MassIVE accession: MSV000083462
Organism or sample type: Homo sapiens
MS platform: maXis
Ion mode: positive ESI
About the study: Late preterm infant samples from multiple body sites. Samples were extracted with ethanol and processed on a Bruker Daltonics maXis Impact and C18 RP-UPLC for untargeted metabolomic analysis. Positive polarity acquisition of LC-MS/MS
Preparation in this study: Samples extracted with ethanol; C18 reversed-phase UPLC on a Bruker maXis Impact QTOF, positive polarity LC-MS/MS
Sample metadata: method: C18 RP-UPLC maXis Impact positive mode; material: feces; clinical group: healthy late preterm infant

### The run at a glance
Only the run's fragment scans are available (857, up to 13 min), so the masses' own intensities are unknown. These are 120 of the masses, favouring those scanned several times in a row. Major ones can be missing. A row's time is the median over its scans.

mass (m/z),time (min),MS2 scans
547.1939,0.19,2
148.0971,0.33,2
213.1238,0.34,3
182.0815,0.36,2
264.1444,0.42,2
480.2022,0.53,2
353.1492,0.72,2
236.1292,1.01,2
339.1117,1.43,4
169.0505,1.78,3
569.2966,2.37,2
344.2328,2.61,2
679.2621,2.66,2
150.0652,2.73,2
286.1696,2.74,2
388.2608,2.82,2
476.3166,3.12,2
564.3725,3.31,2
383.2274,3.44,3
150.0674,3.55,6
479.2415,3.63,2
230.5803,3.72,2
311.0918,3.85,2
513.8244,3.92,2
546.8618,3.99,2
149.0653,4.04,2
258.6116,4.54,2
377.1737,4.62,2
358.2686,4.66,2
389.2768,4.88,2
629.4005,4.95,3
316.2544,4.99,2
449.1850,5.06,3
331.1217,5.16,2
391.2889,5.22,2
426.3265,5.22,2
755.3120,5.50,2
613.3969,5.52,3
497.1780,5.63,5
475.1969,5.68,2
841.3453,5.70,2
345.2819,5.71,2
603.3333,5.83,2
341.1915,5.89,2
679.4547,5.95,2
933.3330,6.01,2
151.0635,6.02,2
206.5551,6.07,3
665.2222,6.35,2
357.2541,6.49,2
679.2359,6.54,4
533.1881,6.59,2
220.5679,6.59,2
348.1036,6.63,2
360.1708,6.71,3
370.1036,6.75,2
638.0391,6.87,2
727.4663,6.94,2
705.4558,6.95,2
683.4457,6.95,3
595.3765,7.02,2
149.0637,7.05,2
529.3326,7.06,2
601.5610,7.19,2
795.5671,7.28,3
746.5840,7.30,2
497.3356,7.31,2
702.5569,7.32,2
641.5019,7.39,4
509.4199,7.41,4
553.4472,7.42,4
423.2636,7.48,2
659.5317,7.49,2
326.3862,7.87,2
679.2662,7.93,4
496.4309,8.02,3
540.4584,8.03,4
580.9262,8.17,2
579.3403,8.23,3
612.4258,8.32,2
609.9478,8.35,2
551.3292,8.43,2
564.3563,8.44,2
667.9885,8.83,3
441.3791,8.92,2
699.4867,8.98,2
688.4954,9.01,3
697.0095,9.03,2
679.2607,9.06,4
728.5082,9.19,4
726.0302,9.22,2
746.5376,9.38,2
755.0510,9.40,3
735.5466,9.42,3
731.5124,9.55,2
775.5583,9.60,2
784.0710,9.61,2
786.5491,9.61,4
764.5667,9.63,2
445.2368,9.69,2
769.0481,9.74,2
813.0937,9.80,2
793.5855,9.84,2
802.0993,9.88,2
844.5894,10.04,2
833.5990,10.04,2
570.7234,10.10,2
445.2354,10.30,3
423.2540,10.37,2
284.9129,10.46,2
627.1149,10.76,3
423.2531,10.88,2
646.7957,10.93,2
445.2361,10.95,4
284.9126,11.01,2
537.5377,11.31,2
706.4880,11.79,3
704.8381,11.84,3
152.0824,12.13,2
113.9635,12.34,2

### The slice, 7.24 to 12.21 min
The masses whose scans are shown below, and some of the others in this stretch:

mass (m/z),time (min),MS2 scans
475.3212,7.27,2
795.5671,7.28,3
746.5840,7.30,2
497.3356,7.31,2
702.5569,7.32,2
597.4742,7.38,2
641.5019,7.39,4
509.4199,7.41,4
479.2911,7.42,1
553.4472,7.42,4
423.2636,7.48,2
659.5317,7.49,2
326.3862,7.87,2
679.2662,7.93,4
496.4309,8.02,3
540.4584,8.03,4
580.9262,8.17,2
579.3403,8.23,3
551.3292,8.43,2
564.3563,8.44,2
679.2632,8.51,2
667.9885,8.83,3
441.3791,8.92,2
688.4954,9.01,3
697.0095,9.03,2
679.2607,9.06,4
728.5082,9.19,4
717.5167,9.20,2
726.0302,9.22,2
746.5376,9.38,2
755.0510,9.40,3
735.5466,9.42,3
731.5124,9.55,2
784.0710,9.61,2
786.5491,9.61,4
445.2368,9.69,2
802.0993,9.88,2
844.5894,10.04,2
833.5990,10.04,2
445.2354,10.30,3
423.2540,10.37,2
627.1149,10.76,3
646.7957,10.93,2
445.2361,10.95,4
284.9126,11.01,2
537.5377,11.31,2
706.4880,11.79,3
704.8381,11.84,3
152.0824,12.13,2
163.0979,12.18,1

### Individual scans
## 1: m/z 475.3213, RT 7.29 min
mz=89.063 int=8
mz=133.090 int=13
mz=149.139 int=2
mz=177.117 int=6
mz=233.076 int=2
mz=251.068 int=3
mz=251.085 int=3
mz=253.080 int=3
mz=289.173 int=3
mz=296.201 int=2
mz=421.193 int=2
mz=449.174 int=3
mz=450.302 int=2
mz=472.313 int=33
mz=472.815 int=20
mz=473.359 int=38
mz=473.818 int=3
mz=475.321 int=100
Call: Best ion formula, uncertain: C27H43N2O5+. The call may need more than this one scan.

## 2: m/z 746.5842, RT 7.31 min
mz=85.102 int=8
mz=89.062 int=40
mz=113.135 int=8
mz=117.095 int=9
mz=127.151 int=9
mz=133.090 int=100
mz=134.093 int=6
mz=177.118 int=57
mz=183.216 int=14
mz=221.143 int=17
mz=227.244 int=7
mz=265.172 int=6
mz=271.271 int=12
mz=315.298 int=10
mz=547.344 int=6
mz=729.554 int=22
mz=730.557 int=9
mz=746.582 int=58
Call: Neutral losses: NH3 to 729.554. Fragments with one fitting formula: 85.102 C6H13+. Formula: undetermined. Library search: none.

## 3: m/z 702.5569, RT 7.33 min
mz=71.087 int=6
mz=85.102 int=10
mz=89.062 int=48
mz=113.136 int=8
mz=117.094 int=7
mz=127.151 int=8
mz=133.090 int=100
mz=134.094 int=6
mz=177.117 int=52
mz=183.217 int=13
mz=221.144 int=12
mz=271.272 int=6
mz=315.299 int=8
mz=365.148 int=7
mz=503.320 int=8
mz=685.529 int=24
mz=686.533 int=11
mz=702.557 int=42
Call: Neutral losses: NH3 to 685.529. Fragments with one fitting formula: 85.102 C6H13+, 71.087 C5H11+. Formula: undetermined. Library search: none.

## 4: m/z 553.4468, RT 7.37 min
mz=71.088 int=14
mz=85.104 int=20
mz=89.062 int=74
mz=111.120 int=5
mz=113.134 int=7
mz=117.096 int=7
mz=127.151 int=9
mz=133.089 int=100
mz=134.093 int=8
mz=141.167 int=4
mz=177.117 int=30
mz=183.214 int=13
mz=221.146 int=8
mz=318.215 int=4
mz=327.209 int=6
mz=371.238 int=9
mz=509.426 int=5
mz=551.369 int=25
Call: Best ion formula, uncertain: C28H61N2O8+. Another ion of the same compound would help confirm this. Much of the strong signal is not assigned to this ion.

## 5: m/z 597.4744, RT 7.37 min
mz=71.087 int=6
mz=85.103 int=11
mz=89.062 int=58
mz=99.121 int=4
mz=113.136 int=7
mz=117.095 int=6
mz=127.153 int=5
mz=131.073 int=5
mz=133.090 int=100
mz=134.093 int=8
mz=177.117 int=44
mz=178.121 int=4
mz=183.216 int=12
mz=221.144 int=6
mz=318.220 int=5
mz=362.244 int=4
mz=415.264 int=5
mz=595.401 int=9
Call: Fragments with one fitting formula: 85.103 C6H13+, 71.087 C5H11+. Formula: undetermined. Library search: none.

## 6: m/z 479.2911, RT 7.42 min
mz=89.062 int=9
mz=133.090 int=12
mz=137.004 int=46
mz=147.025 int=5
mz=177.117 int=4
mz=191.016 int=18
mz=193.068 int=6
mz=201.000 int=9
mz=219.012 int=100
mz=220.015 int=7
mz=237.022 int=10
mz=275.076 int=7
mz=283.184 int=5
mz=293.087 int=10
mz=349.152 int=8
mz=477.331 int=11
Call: Formula C25H39FN4O2S ([M+H]+), rings plus double bonds: 8. No structure assigned.
Fragment ions:
- m/z 191.016 C10H7O2S+
- m/z 219.012 C9H4FN4S+
- m/z 293.087 C13H14FN4OS+
- m/z 349.152 C17H22FN4OS+

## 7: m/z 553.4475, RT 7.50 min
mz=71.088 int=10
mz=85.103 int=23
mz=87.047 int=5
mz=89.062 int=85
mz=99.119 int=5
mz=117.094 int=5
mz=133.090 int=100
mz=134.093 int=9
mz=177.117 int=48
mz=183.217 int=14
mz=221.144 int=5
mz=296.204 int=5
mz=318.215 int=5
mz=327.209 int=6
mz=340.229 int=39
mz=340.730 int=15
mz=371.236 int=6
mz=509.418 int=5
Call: Best ion formula, uncertain: C28H61N2O8+. Another ion of the same compound would help confirm this. Much of the strong signal is not assigned to this ion.

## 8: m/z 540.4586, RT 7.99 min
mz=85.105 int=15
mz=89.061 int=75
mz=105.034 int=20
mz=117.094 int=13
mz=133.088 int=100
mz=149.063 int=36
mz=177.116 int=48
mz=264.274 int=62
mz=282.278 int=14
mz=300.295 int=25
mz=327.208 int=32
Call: Best ion formula, uncertain: C32H62NO5+. A better scan would help confirm this. Estimated probability 0.68.
Fragment ions:
- m/z 105.034 C7H5O+
- m/z 282.278 C18H36NO+

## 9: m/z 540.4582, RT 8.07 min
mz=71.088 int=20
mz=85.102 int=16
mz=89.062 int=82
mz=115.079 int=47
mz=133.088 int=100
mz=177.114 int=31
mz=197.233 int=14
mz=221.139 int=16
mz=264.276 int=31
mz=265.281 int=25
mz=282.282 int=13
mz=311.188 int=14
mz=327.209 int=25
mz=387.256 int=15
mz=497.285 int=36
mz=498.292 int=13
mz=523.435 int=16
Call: Best ion formula, uncertain: C32H62NO5+. A better scan would help confirm this. Much of the strong signal is not assigned to this ion.

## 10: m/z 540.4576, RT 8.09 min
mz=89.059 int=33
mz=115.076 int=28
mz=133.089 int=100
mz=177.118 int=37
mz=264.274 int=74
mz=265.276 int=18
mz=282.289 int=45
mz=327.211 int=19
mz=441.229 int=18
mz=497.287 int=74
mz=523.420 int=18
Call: Best ion formula, uncertain: C32H62NO5+. A better scan would help confirm this.

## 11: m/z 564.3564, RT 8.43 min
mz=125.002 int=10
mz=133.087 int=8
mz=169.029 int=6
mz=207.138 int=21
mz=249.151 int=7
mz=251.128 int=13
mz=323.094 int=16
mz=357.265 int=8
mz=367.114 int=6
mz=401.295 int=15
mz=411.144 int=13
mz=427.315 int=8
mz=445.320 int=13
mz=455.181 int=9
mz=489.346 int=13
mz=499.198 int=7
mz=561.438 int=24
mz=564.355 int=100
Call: Formula: undetermined. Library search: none.

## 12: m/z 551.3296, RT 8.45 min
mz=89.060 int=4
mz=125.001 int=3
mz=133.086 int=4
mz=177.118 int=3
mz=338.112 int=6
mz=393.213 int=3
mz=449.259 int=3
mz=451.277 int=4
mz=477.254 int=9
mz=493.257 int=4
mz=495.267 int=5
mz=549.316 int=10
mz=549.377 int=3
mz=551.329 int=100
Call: Likely formula C33H43FN2O4 ([M+H]+, ion C33H44FN2O4+). A better scan would help confirm this. Estimated probability 0.71.
Possible structures for C33H43FN2O4 [M+H]+ (probability):
- Cc1nc2c(cc(C3CCC(C)(C)CC3)n2C)c(-c2cc(F)c3c(c2C)CCCO3)c1C(OC(C)(C)C)C(=O)O (0.27)
- other (0.73)
Fragment ions:
- m/z 393.213 C24H29N2O3+
- m/z 477.254 C29H34FN2O3+ (loss of C4H10O)
- m/z 495.267 C29H36FN2O4+ (loss of C4H8)
- m/z 551.329 C33H44FN2O4+ (precursor)

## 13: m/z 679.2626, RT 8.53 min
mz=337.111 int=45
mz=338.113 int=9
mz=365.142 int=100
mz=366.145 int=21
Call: Formula candidates: C33H43O15+ 0.24. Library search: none.

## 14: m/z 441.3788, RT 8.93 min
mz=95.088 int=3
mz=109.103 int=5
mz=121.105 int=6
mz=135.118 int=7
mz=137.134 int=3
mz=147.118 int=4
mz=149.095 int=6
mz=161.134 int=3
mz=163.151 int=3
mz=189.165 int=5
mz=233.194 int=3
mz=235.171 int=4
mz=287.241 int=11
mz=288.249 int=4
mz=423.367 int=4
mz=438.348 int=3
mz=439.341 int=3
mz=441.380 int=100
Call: Neutral losses: H2O to 423.367. Fragments with one fitting formula: 137.134 C10H17+, 135.118 C10H15+. Formula candidates: C24H49N4O3+ 0.19. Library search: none.

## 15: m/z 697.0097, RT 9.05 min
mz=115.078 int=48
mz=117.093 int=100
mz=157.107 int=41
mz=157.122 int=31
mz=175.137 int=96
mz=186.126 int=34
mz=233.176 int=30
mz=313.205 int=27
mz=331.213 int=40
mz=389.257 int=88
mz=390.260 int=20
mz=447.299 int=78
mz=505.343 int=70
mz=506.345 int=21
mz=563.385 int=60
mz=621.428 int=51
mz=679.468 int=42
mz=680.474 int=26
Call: Fragments with one fitting formula: 117.093 C6H13O2+. Formula: undetermined. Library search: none.

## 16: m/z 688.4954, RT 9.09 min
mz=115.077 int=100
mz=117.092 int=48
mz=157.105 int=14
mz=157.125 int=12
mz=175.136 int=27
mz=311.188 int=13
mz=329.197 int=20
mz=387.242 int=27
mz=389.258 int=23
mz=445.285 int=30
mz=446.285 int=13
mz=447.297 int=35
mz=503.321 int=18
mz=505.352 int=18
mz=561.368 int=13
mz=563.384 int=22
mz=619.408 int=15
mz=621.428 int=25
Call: Fragments with one fitting formula: 117.092 C6H13O2+, 115.077 C6H11O2+. Formula: undetermined. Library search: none.

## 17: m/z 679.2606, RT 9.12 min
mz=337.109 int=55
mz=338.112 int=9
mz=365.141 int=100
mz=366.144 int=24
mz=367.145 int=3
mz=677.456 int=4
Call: Formula candidates: C33H43O15+ 0.41. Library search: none.

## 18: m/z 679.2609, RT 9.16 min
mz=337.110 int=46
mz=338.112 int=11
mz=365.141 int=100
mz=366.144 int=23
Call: Formula candidates: C33H43O15+ 0.35. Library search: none.

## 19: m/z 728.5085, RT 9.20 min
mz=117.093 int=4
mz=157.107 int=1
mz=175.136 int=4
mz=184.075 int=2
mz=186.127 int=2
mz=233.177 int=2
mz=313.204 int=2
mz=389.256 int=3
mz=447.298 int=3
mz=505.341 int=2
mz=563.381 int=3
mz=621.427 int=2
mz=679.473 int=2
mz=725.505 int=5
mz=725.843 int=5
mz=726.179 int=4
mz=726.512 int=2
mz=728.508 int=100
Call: Fragments with one fitting formula: 117.093 C6H13O2+. Formula: undetermined. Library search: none.

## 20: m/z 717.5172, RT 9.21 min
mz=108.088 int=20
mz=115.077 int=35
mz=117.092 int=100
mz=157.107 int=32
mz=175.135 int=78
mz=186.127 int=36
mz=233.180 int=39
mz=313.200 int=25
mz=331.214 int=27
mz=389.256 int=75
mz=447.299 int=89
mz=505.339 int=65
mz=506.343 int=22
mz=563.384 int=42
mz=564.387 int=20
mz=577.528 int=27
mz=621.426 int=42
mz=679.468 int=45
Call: Fragments with one fitting formula: 115.077 C6H11O2+. Formula: undetermined. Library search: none.

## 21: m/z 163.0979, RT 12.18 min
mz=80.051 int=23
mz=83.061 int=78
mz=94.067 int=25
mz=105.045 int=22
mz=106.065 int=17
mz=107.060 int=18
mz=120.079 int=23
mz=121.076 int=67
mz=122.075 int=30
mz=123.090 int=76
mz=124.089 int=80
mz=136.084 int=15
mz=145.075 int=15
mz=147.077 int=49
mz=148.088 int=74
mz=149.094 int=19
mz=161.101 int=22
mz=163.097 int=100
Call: Composition C8H11N4+; not identified further. Estimated probability 0.98.
Fragment ions:
- m/z 80.051 C5H6N+ (loss of C3H5N3)
- m/z 83.061 C4H7N2+ (loss of C4H4N2)
- m/z 94.067 C6H8N+ (loss of C2H3N3)
- m/z 105.045 C6H5N2+ (loss of C2H6N2)
- m/z 106.065 C7H8N+ (loss of CH3N3)
- m/z 107.060 C6H7N2+ (loss of C2H4N2)
- m/z 121.076 C7H9N2+ (loss of CH2N2)
- m/z 123.090 C7H11N2+ (loss of CN2)
- m/z 124.089 C6H10N3+ (loss of C2HN)
- m/z 163.097 C8H11N4+ (precursor)

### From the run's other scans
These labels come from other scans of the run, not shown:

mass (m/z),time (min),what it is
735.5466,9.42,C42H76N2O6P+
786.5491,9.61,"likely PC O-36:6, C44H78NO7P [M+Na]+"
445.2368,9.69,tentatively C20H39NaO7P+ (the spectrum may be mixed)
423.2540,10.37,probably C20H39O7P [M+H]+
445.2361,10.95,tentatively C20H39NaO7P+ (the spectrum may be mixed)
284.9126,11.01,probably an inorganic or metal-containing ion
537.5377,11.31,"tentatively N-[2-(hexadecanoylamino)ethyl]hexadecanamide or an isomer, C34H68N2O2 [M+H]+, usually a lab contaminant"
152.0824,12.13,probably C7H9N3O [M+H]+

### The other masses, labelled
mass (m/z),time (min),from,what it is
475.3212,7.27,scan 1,tentatively C27H43N2O5+
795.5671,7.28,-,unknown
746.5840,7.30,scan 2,unknown
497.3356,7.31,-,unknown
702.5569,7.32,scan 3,unknown
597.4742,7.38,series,"probably a PEG-type polymer or detergent, one of a series 44.026 Da apart in neutral mass"
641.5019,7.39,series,"probably a PEG-type polymer or detergent, one of a series 44.026 Da apart in neutral mass"
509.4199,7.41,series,"probably a PEG-type polymer or detergent, one of a series 44.026 Da apart in neutral mass"
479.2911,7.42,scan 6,probably C25H39FN4O2S [M+H]+
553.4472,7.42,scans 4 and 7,tentatively C28H61N2O8+ (the spectrum may be mixed)
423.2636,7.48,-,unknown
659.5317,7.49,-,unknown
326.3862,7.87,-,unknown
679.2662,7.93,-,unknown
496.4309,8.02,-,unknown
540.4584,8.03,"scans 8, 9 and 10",tentatively C32H62NO5+
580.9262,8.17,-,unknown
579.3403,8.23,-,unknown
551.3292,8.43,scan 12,probably C33H43FN2O4 [M+H]+
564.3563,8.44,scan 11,unknown
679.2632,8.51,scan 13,unknown
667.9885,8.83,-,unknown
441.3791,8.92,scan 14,unknown
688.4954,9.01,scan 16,unknown
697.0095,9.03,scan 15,unknown
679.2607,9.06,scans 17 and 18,unknown
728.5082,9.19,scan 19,unknown
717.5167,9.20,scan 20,unknown
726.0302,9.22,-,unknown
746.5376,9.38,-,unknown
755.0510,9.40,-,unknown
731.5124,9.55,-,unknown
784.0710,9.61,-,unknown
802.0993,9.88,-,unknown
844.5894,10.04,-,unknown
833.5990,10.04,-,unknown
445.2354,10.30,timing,probably [M+Na]+ of the molecule that gives 423.2540 (C20H39O7P)
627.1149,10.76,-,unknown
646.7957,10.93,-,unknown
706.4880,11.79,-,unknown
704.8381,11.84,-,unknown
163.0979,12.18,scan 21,C8H11N4+

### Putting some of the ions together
- At 10.37 min, 2 masses probably come from one molecule, C20H39O7P: 423.2540 [M+H]+ and 445.2354 [M+Na]+.